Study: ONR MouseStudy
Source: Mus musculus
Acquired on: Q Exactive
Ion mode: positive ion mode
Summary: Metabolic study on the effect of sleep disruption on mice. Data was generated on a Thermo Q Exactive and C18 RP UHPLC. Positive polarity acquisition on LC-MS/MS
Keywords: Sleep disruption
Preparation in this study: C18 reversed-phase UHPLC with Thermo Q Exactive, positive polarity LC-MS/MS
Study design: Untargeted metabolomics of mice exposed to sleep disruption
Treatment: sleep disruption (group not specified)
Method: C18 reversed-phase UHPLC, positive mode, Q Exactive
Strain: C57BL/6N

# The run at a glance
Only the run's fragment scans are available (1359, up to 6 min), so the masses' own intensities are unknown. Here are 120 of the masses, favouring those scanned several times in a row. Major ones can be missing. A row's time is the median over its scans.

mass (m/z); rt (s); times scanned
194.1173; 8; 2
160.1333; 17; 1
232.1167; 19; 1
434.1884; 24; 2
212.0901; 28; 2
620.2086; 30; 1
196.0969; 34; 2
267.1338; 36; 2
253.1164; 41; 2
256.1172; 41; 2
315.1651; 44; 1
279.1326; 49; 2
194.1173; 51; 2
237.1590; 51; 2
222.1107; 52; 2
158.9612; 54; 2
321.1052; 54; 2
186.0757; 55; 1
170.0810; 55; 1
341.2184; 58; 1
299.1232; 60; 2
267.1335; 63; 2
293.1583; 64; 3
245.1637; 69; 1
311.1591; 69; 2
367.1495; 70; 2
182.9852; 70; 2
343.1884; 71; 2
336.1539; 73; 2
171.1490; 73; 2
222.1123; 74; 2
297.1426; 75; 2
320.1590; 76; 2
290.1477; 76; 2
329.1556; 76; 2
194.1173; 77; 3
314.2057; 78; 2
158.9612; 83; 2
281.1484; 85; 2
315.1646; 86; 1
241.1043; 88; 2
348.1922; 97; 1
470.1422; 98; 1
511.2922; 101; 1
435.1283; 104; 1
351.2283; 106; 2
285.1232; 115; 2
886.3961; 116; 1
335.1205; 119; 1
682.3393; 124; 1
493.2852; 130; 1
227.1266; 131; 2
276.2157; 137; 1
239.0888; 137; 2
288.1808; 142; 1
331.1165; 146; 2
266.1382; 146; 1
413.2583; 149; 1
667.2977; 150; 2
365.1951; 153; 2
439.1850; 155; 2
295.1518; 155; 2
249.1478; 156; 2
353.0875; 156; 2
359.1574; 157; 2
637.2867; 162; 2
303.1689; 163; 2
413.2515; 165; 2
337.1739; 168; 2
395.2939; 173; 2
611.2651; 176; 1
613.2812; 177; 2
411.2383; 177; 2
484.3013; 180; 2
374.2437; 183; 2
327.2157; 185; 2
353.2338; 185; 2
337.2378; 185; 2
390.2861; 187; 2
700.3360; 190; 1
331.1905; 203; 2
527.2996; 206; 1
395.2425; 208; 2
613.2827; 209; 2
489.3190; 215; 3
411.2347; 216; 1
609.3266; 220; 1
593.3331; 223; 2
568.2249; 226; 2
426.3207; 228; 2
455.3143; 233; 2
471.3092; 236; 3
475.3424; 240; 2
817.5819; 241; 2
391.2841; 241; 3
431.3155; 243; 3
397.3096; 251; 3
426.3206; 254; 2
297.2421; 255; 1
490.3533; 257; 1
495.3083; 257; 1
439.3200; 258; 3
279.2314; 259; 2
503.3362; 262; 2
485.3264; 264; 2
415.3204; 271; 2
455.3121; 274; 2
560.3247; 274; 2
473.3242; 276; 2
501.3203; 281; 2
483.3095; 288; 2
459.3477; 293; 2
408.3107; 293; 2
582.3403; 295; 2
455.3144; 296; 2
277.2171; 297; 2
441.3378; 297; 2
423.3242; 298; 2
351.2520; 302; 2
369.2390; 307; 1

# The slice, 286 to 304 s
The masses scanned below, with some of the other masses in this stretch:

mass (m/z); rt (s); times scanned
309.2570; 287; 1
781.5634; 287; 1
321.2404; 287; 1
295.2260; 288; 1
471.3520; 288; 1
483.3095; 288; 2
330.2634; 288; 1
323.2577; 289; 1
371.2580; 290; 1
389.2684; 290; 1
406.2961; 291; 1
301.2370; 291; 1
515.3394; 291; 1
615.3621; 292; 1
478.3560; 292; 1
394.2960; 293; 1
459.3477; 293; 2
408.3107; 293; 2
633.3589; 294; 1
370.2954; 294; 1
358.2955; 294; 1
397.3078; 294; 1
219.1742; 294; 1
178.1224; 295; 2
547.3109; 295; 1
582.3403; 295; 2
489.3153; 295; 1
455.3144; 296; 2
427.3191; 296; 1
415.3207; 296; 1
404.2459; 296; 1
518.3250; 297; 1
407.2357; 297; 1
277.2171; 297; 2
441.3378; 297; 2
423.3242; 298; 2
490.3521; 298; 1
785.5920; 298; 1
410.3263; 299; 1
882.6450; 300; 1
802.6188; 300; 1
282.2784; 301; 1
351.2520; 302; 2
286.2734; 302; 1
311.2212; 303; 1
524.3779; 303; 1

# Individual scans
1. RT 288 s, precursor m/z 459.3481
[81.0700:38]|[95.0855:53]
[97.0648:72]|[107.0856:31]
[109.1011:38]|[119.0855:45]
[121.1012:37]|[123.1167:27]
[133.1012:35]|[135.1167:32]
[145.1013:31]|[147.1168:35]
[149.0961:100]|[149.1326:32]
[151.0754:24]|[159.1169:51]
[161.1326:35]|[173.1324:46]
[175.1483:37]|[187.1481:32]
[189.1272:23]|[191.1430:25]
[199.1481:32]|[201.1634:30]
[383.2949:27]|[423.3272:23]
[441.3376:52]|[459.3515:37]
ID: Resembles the [M+H]+ spectrum of Alisol B 23-acetate (CC(=O)OC(CC(C)C1=C2CC(O)C3C4(C)CCC(=O)C(C)(C)C4CCC3(C)C2(C)CC1)C1OC1(C)C, m/z 515.3731); the precursor differs by -C3H4O. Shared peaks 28, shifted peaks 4. Formula C29H46O4, [M+H]+. The formula is firmer than the structure.
Peak assignments:
  81.0700 C6H9+
  95.0855 C7H11+
  97.0648 C6H9O+
  107.0856 C8H11+
  109.1011 C8H13+
  119.0855 C9H11+
  123.1167 C9H15+
  135.1167 C10H15+
  145.1013 C11H13+
  147.1168 C11H15+
  149.0961 C10H13O+
  149.1326 C11H17+
  159.1169 C12H15+
  161.1326 C12H17+
  173.1324 C13H17+
  175.1483 C13H19+
  187.1481 C14H19+
  191.1430 C13H19O+
  199.1481 C15H19+
  201.1634 C15H21+
  459.3515 C29H47O4+ precursor

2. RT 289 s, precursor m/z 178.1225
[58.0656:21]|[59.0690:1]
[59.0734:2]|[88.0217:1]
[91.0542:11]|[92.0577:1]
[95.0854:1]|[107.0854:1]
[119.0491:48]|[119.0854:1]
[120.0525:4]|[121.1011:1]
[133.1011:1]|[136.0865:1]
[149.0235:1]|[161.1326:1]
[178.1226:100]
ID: Ion formula C11H16NO+; adduct and structure open. Likely class: Benzene and substituted derivatives.
Candidates for C11H16NO [M]+, with the chance of each:
  (3-formylphenyl)methyl-trimethylazanium, C[N+](C)(C)Cc1cccc(C=O)c1, p=0.34
  (2-formylphenyl)methyl-trimethylazanium, C[N+](C)(C)Cc1ccccc1C=O, p=0.27
  trimethyl(phenacyl)azanium, C[N+](C)(C)CC(=O)c1ccccc1, p=0.16
  (4-formylphenyl)methyl-trimethylazanium, C[N+](C)(C)Cc1ccc(C=O)cc1, p=0.04
  other, p=0.19
Peak assignments:
  58.0656 C3H8N+
  91.0542 C7H7+ loss of C4H9NO
  119.0491 C8H7O+ loss of C3H9N
  178.1226 C11H16NO+ precursor

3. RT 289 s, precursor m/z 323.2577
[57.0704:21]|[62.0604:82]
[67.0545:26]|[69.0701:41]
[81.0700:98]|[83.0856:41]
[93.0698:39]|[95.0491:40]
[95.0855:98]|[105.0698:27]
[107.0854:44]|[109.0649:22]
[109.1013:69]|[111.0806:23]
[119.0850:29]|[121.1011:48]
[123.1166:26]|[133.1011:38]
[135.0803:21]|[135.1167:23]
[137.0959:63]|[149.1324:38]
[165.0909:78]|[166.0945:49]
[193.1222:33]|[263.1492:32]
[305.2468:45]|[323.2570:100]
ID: Likely formula C20H34O3 ([M+H]+, ion C20H35O3+).
Peak assignments:
  57.0704 C4H9+
  67.0545 C5H7+
  69.0701 C5H9+
  81.0700 C6H9+
  83.0856 C6H11+
  93.0698 C7H9+
  95.0491 C6H7O+
  95.0855 C7H11+
  105.0698 C8H9+
  107.0854 C8H11+
  109.0649 C7H9O+
  109.1013 C8H13+
  111.0806 C7H11O+
  119.0850 C9H11+
  123.1166 C9H15+
  135.0803 C9H11O+
  135.1167 C10H15+
  137.0959 C9H13O+
  149.1324 C11H17+
  165.0909 C10H13O2+
  193.1222 C12H17O2+
  305.2468 C20H33O2+ loss of H2O
  323.2570 C20H35O3+ precursor

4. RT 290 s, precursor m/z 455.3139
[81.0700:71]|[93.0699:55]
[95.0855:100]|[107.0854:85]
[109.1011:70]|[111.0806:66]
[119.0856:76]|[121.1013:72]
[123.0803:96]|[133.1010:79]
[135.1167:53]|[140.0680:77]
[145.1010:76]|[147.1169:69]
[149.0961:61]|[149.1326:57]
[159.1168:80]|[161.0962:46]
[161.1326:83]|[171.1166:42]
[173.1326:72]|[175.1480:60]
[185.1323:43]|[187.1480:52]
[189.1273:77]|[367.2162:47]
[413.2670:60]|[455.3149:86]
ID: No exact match. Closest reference: enoxolone, CC1(C(=O)O)CCC2(C)CCC3(C)C(=CC(=O)C4C5(C)CCC(O)C(C)(C)C5CCC43C)C2C1 ([M+H-H2O]+ 453.3363), shifted by +1.9793 (+O -CH2). 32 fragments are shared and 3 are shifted. Ion formula C29H43O4+. Treat the relationship as a lead only.
Peak assignments:
  81.0700 C6H9+
  93.0699 C7H9+
  95.0855 C7H11+
  107.0854 C8H11+
  109.1011 C8H13+
  111.0806 C7H11O+
  119.0856 C9H11+
  123.0803 C8H11O+
  135.1167 C10H15+
  145.1010 C11H13+
  147.1169 C11H15+
  149.0961 C10H13O+
  149.1326 C11H17+
  159.1168 C12H15+
  161.0962 C11H13O+
  161.1326 C12H17+
  171.1166 C13H15+
  173.1326 C13H17+
  175.1480 C13H19+
  185.1323 C14H17+
  187.1480 C14H19+
  189.1273 C13H17O+
  455.3149 C29H43O4+ precursor

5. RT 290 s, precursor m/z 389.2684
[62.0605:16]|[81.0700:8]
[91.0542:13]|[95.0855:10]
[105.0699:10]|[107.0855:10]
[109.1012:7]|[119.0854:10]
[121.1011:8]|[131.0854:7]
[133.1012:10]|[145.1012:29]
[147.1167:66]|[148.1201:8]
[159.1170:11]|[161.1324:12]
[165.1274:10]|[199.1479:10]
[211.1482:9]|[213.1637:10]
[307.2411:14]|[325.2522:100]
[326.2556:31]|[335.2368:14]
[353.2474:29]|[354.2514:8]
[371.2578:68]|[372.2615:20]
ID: Likely formula C24H36O4 ([M+H]+, ion C24H37O4+). Likely class: Steroids and steroid derivatives.
Candidates for C24H36O4 [M+H]+, with the chance of each:
  3,12-Diketocholanic acid, CC(CCC(=O)O)C1CCC2C3CCC4CC(=O)CCC4(C)C3CC(=O)C12C, p=0.48
  7,12-Dioxo-5beta-cholan-24-oic acid, CC(CCC(=O)O)C1CCC2C3C(=O)CC4CCCCC4(C)C3CC(=O)C12C, p=0.04
  CC(CCC(=O)O)C1CCC2C3CCC4CCCC(=O)C4(C)C3CC(=O)C12C, p=0.04
  3,7-Diketocholanic acid, CC(CCC(=O)O)C1CCC2C3C(=O)CC4CC(=O)CCC4(C)C3CCC12C, p=0.03
  other, p=0.41
Peak assignments:
  81.0700 C6H9+
  91.0542 C7H7+
  95.0855 C7H11+
  105.0699 C8H9+
  107.0855 C8H11+
  109.1012 C8H13+
  119.0854 C9H11+
  131.0854 C10H11+
  145.1012 C11H13+
  147.1167 C11H15+
  159.1170 C12H15+
  161.1324 C12H17+
  165.1274 C11H17O+
  199.1479 C15H19+
  211.1482 C16H19+
  213.1637 C16H21+
  307.2411 C23H31+
  325.2522 C23H33O+ loss of CH2O2 + H2O
  335.2368 C24H31O+ loss of 3 H2O
  353.2474 C24H33O2+ loss of 2 H2O
  371.2578 C24H35O3+ loss of H2O

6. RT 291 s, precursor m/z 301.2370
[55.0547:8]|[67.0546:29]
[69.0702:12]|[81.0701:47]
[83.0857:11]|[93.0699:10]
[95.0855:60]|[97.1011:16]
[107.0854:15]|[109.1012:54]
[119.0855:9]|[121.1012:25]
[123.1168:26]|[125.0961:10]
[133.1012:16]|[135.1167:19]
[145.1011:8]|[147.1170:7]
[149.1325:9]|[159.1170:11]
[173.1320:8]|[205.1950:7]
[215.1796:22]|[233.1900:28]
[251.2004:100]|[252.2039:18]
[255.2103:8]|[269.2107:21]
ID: Likely formula C17H32O4 ([M+H]+, ion C17H33O4+). Likely class: Fatty Acyls.
Candidates for C17H32O4 [M+H]+, with the chance of each:
  methyl 16-hydroxy-9-oxohexadecanoate, COC(=O)CCCCCCCC(=O)CCCCCCCO, p=0.49
  methyl 16-hydroxy-8-oxohexadecanoate, COC(=O)CCCCCCC(=O)CCCCCCCCO, p=0.05
  other, p=0.46
Peak assignments:
  55.0547 C4H7+
  67.0546 C5H7+
  69.0702 C5H9+
  81.0701 C6H9+
  83.0857 C6H11+
  93.0699 C7H9+
  95.0855 C7H11+
  97.1011 C7H13+
  107.0854 C8H11+
  109.1012 C8H13+
  119.0855 C9H11+
  123.1168 C9H15+
  125.0961 C8H13O+
  135.1167 C10H15+
  145.1011 C11H13+
  147.1170 C11H15+
  149.1325 C11H17+
  159.1170 C12H15+
  205.1950 C15H25+
  215.1796 C16H23+
  233.1900 C16H25O+
  251.2004 C16H27O2+
  269.2107 C16H29O3+ loss of CH4O

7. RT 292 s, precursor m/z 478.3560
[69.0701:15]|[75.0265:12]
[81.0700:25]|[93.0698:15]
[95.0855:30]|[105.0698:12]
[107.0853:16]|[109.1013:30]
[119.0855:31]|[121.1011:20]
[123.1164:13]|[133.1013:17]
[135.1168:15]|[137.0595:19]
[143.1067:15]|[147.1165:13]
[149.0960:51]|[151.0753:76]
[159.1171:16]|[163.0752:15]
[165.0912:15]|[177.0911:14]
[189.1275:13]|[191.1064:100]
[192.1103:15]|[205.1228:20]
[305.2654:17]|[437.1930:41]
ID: Likely formula C28H44O5 ([M+NH4]+, ion C28H48NO5+). A better scan would help confirm this.
Peak assignments:
  69.0701 C5H9+
  81.0700 C6H9+
  93.0698 C7H9+
  95.0855 C7H11+
  105.0698 C8H9+
  107.0853 C8H11+
  109.1013 C8H13+
  119.0855 C9H11+
  123.1164 C9H15+
  135.1168 C10H15+
  137.0595 C8H9O2+
  143.1067 C8H15O2+
  147.1165 C11H15+
  149.0960 C10H13O+
  151.0753 C9H11O2+
  159.1171 C12H15+
  163.0752 C10H11O2+
  165.0912 C10H13O2+
  177.0911 C11H13O2+
  189.1275 C13H17O+
  191.1064 C12H15O2+
  205.1228 C13H17O2+

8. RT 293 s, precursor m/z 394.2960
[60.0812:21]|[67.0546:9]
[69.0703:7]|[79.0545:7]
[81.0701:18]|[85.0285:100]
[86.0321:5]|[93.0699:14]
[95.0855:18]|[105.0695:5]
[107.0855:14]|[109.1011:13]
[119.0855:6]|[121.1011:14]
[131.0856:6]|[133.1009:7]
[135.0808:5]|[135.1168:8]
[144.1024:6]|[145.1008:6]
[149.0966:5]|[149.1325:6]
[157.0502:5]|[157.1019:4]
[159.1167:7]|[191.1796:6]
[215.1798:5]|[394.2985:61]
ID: Level 3: related to CAR 20:4, with -C4H6 (-54.0470 Da). (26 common, 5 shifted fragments) So [M+H]+ of C23H39NO4. The formula is firmer than the structure.
Peak assignments:
  60.0812 C3H10N+
  67.0546 C5H7+
  69.0703 C5H9+
  79.0545 C6H7+
  81.0701 C6H9+
  85.0285 C4H5O2+
  93.0699 C7H9+
  95.0855 C7H11+
  105.0695 C8H9+
  107.0855 C8H11+
  109.1011 C8H13+
  119.0855 C9H11+
  131.0856 C10H11+
  135.0808 C9H11O+
  135.1168 C10H15+
  144.1024 C7H14NO2+
  145.1008 C11H13+
  149.0966 C10H13O+
  149.1325 C11H17+
  157.0502 C7H9O4+
  157.1019 C12H13+
  191.1796 C14H23+
  215.1798 C16H23+
  394.2985 C23H40NO4+ precursor

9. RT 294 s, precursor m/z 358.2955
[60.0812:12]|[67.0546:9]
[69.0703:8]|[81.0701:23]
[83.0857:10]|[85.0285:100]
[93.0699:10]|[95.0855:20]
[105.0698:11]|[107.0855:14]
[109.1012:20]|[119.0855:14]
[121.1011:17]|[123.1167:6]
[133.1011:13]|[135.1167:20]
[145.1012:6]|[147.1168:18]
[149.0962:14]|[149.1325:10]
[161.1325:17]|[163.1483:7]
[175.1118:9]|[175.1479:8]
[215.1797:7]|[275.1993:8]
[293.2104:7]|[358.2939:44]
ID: Ion formula C20H40NO4+; adduct and structure open. Likely class: Fatty Acyls.
Peak assignments:
  60.0812 C3H10N+
  67.0546 C5H7+
  69.0703 C5H9+
  81.0701 C6H9+
  83.0857 C6H11+
  85.0285 C4H5O2+
  93.0699 C7H9+
  95.0855 C7H11+
  105.0698 C8H9+
  107.0855 C8H11+
  109.1012 C8H13+
  119.0855 C9H11+
  123.1167 C9H15+
  135.1167 C10H15+
  145.1012 C11H13+
  147.1168 C11H15+
  149.0962 C10H13O+
  149.1325 C11H17+
  161.1325 C12H17+
  163.1483 C12H19+
  175.1118 C12H15O+
  175.1479 C13H19+
  358.2939 C20H40NO4+ precursor

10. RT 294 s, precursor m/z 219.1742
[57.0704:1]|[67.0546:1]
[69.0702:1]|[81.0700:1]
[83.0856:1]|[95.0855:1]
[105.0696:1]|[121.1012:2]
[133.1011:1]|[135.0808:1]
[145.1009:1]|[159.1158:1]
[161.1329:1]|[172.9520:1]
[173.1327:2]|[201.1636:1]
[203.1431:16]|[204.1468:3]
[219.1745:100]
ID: Ion formula C15H23O+; adduct and structure open.
Peak assignments:
  69.0702 C5H9+
  81.0700 C6H9+
  95.0855 C7H11+
  105.0696 C8H9+
  135.0808 C9H11O+ loss of C6H12
  145.1009 C11H13+ loss of C4H10O
  159.1158 C12H15+ loss of C3H8O
  161.1329 C12H17+ loss of C3H6O
  173.1327 C13H17+ loss of C2H6O
  201.1636 C15H21+ loss of H2O
  203.1431 C14H19O+ loss of CH4
  219.1745 C15H23O+ precursor

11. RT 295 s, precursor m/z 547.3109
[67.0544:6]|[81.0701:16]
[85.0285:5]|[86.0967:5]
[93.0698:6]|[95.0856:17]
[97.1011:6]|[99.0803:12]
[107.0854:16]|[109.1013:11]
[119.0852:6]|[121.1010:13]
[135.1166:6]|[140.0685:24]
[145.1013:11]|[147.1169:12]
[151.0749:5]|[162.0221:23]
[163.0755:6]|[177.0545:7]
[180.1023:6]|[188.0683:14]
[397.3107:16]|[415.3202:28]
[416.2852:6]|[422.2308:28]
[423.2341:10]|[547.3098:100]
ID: Fragments with one fitting formula: 147.1169 C11H15+, 145.1013 C11H13+, 135.1166 C10H15+, 119.0852 C9H11+, 109.1013 C8H13+, 107.0854 C8H11+, 97.1011 C7H13+, 95.0856 C7H11+, 93.0698 C7H9+, 86.0967 C5H12N+, 85.0285 C4H5O2+, 81.0701 C6H9+, 67.0544 C5H7+. Often a marker: 86.0967 (leucine or isoleucine immonium); isomers are possible.

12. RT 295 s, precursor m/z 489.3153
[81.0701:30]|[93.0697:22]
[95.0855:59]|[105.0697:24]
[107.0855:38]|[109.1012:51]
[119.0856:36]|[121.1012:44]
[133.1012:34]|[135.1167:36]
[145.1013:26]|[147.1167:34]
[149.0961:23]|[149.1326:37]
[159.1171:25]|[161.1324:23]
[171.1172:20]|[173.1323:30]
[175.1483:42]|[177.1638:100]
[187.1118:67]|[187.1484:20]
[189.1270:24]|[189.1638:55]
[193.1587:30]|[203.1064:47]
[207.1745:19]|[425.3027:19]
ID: Fragments with one fitting formula: 173.1323 C13H17+, 171.1172 C13H15+, 161.1324 C12H17+, 159.1171 C12H15+, 149.1326 C11H17+, 147.1167 C11H15+, 145.1013 C11H13+, 135.1167 C10H15+, 119.0856 C9H11+, 109.1012 C8H13+, 107.0855 C8H11+, 105.0697 C8H9+, 95.0855 C7H11+, 93.0697 C7H9+, 81.0701 C6H9+. Candidate ion formulas, none certain: C24H45N2O8+ 0.12.

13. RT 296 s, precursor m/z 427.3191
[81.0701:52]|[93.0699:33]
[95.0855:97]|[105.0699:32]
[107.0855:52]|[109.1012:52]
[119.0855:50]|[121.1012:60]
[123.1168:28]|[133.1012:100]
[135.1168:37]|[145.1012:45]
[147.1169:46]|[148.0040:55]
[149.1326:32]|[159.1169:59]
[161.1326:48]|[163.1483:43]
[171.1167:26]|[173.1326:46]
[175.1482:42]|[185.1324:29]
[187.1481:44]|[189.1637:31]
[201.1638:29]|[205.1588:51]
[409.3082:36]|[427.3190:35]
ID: Tentative composition C28H43O3+.
Peak assignments:
  81.0701 C6H9+
  93.0699 C7H9+
  95.0855 C7H11+
  105.0699 C8H9+
  107.0855 C8H11+
  109.1012 C8H13+
  119.0855 C9H11+
  123.1168 C9H15+
  135.1168 C10H15+
  145.1012 C11H13+
  147.1169 C11H15+
  149.1326 C11H17+
  159.1169 C12H15+
  161.1326 C12H17+
  163.1483 C12H19+
  171.1167 C13H15+
  173.1326 C13H17+
  175.1482 C13H19+
  185.1324 C14H17+
  187.1481 C14H19+
  189.1637 C14H21+
  201.1638 C15H21+
  205.1588 C14H21O+
  409.3082 C28H41O2+ loss of H2O
  427.3190 C28H43O3+ precursor

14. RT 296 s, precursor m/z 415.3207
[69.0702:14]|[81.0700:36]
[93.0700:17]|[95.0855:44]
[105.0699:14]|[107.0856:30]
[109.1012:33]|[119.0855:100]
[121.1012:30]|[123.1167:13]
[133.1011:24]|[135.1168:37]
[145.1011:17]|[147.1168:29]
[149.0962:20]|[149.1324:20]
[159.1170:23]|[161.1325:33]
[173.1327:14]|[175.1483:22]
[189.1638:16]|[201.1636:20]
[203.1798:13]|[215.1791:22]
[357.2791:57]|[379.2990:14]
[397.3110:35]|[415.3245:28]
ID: Ion formula C27H43O3+; adduct and structure open. Likely class: Steroids and steroid derivatives.
Peak assignments:
  69.0702 C5H9+
  81.0700 C6H9+
  93.0700 C7H9+
  95.0855 C7H11+
  105.0699 C8H9+
  107.0856 C8H11+
  109.1012 C8H13+
  119.0855 C9H11+
  123.1167 C9H15+
  135.1168 C10H15+
  145.1011 C11H13+
  147.1168 C11H15+
  149.0962 C10H13O+
  149.1324 C11H17+
  159.1170 C12H15+
  161.1325 C12H17+
  173.1327 C13H17+
  175.1483 C13H19+
  189.1638 C14H21+
  201.1636 C15H21+
  203.1798 C15H23+
  215.1791 C16H23+
  357.2791 C24H37O2+ loss of C3H6O
  379.2990 C27H39O+ loss of 2 H2O
  397.3110 C27H41O2+ loss of H2O
  415.3245 C27H43O3+ precursor

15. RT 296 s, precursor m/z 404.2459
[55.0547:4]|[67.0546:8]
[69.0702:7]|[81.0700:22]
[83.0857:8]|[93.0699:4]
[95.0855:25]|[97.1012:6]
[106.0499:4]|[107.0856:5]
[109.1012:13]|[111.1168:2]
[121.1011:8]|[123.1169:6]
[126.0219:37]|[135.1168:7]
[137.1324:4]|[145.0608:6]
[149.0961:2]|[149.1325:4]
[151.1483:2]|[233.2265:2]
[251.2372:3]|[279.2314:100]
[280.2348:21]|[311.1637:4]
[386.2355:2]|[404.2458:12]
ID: Tentatively the lipid FA 18:2;O amide of taurine (C20H37NO5S, [M+H]+).
Peak assignments:
  67.0546 C5H7+
  69.0702 C5H9+
  81.0700 C6H9+
  83.0857 C6H11+
  93.0699 C7H9+
  95.0855 C7H11+
  97.1012 C7H13+
  107.0856 C8H11+
  109.1012 C8H13+
  123.1169 C9H15+
  126.0219 C2H8NO3S+
  135.1168 C10H15+
  149.1325 C11H17+
  279.2314 C18H31O2+
  404.2458 C20H38NO5S+ precursor

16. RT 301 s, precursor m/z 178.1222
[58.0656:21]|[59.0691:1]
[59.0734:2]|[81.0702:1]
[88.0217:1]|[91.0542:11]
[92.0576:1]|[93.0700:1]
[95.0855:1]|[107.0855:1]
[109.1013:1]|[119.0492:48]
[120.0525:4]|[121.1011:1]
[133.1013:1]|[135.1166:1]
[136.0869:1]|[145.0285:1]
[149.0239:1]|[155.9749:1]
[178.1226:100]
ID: Ion formula C11H16NO+; adduct and structure open. Likely class: Benzene and substituted derivatives.
Candidates for C11H16NO [M]+, with the chance of each:
  (3-formylphenyl)methyl-trimethylazanium, C[N+](C)(C)Cc1cccc(C=O)c1, p=0.34
  (2-formylphenyl)methyl-trimethylazanium, C[N+](C)(C)Cc1ccccc1C=O, p=0.27
  trimethyl(phenacyl)azanium, C[N+](C)(C)CC(=O)c1ccccc1, p=0.16
  (4-formylphenyl)methyl-trimethylazanium, C[N+](C)(C)Cc1ccc(C=O)cc1, p=0.04
  other, p=0.19
Peak assignments:
  58.0656 C3H8N+
  91.0542 C7H7+ loss of C4H9NO
  119.0492 C8H7O+ loss of C3H9N
  178.1226 C11H16NO+ precursor

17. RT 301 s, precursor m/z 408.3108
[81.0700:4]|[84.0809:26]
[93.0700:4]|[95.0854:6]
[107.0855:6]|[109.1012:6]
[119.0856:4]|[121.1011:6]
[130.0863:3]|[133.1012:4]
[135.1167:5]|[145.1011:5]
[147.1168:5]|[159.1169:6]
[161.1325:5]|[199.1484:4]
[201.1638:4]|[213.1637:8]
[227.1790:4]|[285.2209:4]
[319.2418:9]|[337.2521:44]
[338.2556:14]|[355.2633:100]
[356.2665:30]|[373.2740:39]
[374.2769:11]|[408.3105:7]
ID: Ion formula C24H42NO4+; adduct and structure open. Likely class: Steroids and steroid derivatives.
Peak assignments:
  81.0700 C6H9+
  95.0854 C7H11+
  107.0855 C8H11+
  109.1012 C8H13+
  119.0856 C9H11+
  135.1167 C10H15+
  145.1011 C11H13+
  147.1168 C11H15+
  159.1169 C12H15+
  161.1325 C12H17+
  213.1637 C16H21+
  319.2418 C24H31+
  337.2521 C24H33O+
  355.2633 C24H35O2+ loss of 2 H2O + NH3
  373.2740 C24H37O3+ loss of H2O + NH3
  408.3105 C24H42NO4+ precursor

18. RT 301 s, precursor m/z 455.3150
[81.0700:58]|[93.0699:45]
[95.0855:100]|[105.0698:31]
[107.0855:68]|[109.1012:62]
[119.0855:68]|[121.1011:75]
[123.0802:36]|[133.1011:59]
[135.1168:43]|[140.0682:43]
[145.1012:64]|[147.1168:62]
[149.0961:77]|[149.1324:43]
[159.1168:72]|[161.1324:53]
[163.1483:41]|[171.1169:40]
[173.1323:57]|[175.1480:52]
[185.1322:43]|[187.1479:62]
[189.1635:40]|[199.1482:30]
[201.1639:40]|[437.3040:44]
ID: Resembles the [M+H-H2O]+ spectrum of enoxolone (CC1(C(=O)O)CCC2(C)CCC3(C)C(=CC(=O)C4C5(C)CCC(O)C(C)(C)C5CCC43C)C2C1, m/z 453.3363); the precursor differs by +O -CH2. 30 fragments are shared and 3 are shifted. That gives C29H43O4+. The scaffold is a hypothesis.
Peak assignments:
  81.0700 C6H9+
  93.0699 C7H9+
  95.0855 C7H11+
  105.0698 C8H9+
  107.0855 C8H11+
  109.1012 C8H13+
  119.0855 C9H11+
  123.0802 C8H11O+
  135.1168 C10H15+
  145.1012 C11H13+
  147.1168 C11H15+
  149.0961 C10H13O+
  149.1324 C11H17+
  159.1168 C12H15+
  161.1324 C12H17+
  163.1483 C12H19+
  171.1169 C13H15+
  173.1323 C13H17+
  175.1480 C13H19+
  185.1322 C14H17+
  187.1479 C14H19+
  189.1635 C14H21+
  199.1482 C15H19+
  201.1639 C15H21+
  437.3040 C29H41O3+ loss of H2O

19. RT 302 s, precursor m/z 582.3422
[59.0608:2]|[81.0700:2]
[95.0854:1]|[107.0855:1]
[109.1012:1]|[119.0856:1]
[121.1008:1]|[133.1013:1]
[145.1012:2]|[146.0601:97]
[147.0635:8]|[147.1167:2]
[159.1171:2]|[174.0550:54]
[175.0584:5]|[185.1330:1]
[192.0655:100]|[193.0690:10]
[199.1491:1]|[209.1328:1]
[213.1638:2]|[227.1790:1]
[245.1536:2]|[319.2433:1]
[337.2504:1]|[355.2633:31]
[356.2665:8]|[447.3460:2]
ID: Likely formula C34H47NO7 ([M+H]+, ion C34H48NO7+). Likely class: Steroids and steroid derivatives.
Candidates for C34H47NO7 [M+H]+, with the chance of each:
  CC(CCC(=O)O)C1CCC2C3C(O)CC4CC(OC(=O)CC5C(=O)Nc6ccccc65)CCC4(C)C3CC(O)C12C (in silico), p=0.17
  other, p=0.83
Peak assignments:
  146.0601 C9H8NO+
  174.0550 C10H8NO2+
  192.0655 C10H10NO3+
  355.2633 C24H35O2+

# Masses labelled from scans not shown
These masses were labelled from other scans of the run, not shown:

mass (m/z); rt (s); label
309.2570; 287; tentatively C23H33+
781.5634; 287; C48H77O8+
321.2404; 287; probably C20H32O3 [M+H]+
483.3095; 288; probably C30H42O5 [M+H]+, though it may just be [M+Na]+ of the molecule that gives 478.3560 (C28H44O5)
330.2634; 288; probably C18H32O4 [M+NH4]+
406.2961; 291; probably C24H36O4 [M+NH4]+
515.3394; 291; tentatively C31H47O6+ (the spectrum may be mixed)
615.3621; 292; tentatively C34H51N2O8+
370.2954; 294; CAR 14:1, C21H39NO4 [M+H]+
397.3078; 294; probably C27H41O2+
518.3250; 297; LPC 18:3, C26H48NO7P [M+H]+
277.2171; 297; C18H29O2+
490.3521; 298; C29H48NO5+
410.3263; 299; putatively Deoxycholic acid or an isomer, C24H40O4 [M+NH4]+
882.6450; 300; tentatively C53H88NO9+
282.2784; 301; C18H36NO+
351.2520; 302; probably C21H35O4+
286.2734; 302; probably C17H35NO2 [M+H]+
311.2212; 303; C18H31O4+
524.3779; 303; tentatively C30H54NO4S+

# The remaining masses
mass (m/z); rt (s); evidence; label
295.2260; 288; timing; probably [M+H-H2O]+ of the molecule that gives 330.2634 (C18H32O4)
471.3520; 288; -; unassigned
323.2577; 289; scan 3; probably C20H34O3 [M+H]+
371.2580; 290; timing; probably [M+H-H2O]+ of the molecule that gives 406.2961 (C24H36O4)
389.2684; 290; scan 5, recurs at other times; probably C24H36O4 [M+H]+ (perhaps background, or a peak's tail)
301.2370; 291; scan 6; probably C17H32O4 [M+H]+
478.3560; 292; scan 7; probably C28H44O5 [M+NH4]+
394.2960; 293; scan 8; probably C23H39NO4 [M+H]+
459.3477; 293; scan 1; probably C29H46O4 [M+H]+
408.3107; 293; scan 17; C24H42NO4+
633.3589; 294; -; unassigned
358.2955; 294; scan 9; C20H40NO4+
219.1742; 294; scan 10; C15H23O+
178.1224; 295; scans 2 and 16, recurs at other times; C11H16NO+ (perhaps background, or a peak's tail)
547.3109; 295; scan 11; unassigned
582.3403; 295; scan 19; probably C34H47NO7 [M+H]+
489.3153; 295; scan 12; unassigned
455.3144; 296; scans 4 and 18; C29H43O4+
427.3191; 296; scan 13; tentatively C28H43O3+
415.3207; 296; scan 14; C27H43O3+
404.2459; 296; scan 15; tentatively FA 18:2;O amide of taurine, C20H37NO5S [M+H]+
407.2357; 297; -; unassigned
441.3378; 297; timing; probably [M+H-H2O]+ of the molecule that gives 459.3477 (C29H46O4)
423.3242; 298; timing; probably [M+H-2H2O]+ of the molecule that gives 459.3477 (C29H46O4)
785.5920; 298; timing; probably [2M+H]+ of the molecule that gives 410.3263 (putatively Deoxycholic acid or an isomer)
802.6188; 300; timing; probably [2M+NH4]+ of the molecule that gives 410.3263 (putatively Deoxycholic acid or an isomer)

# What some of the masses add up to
- At 288 s, 2 masses probably come from one molecule, C18H32O4: 330.2634 [M+NH4]+ and 295.2260 [M+H-H2O]+.
- At 291 s, 2 masses probably come from one molecule, C24H36O4: 406.2961 [M+NH4]+ and 371.2580 [M+H-H2O]+.
- At 293 s, 3 masses probably come from one molecule, C29H46O4: 459.3477 [M+H]+, 441.3378 [M+H-H2O]+ and 423.3242 [M+H-2H2O]+.
- At 299 s, 3 masses probably come from one molecule, putatively Deoxycholic acid or an isomer (C24H40O4): 410.3263 [M+NH4]+, 785.5920 [2M+H]+ and 802.6188 [2M+NH4]+.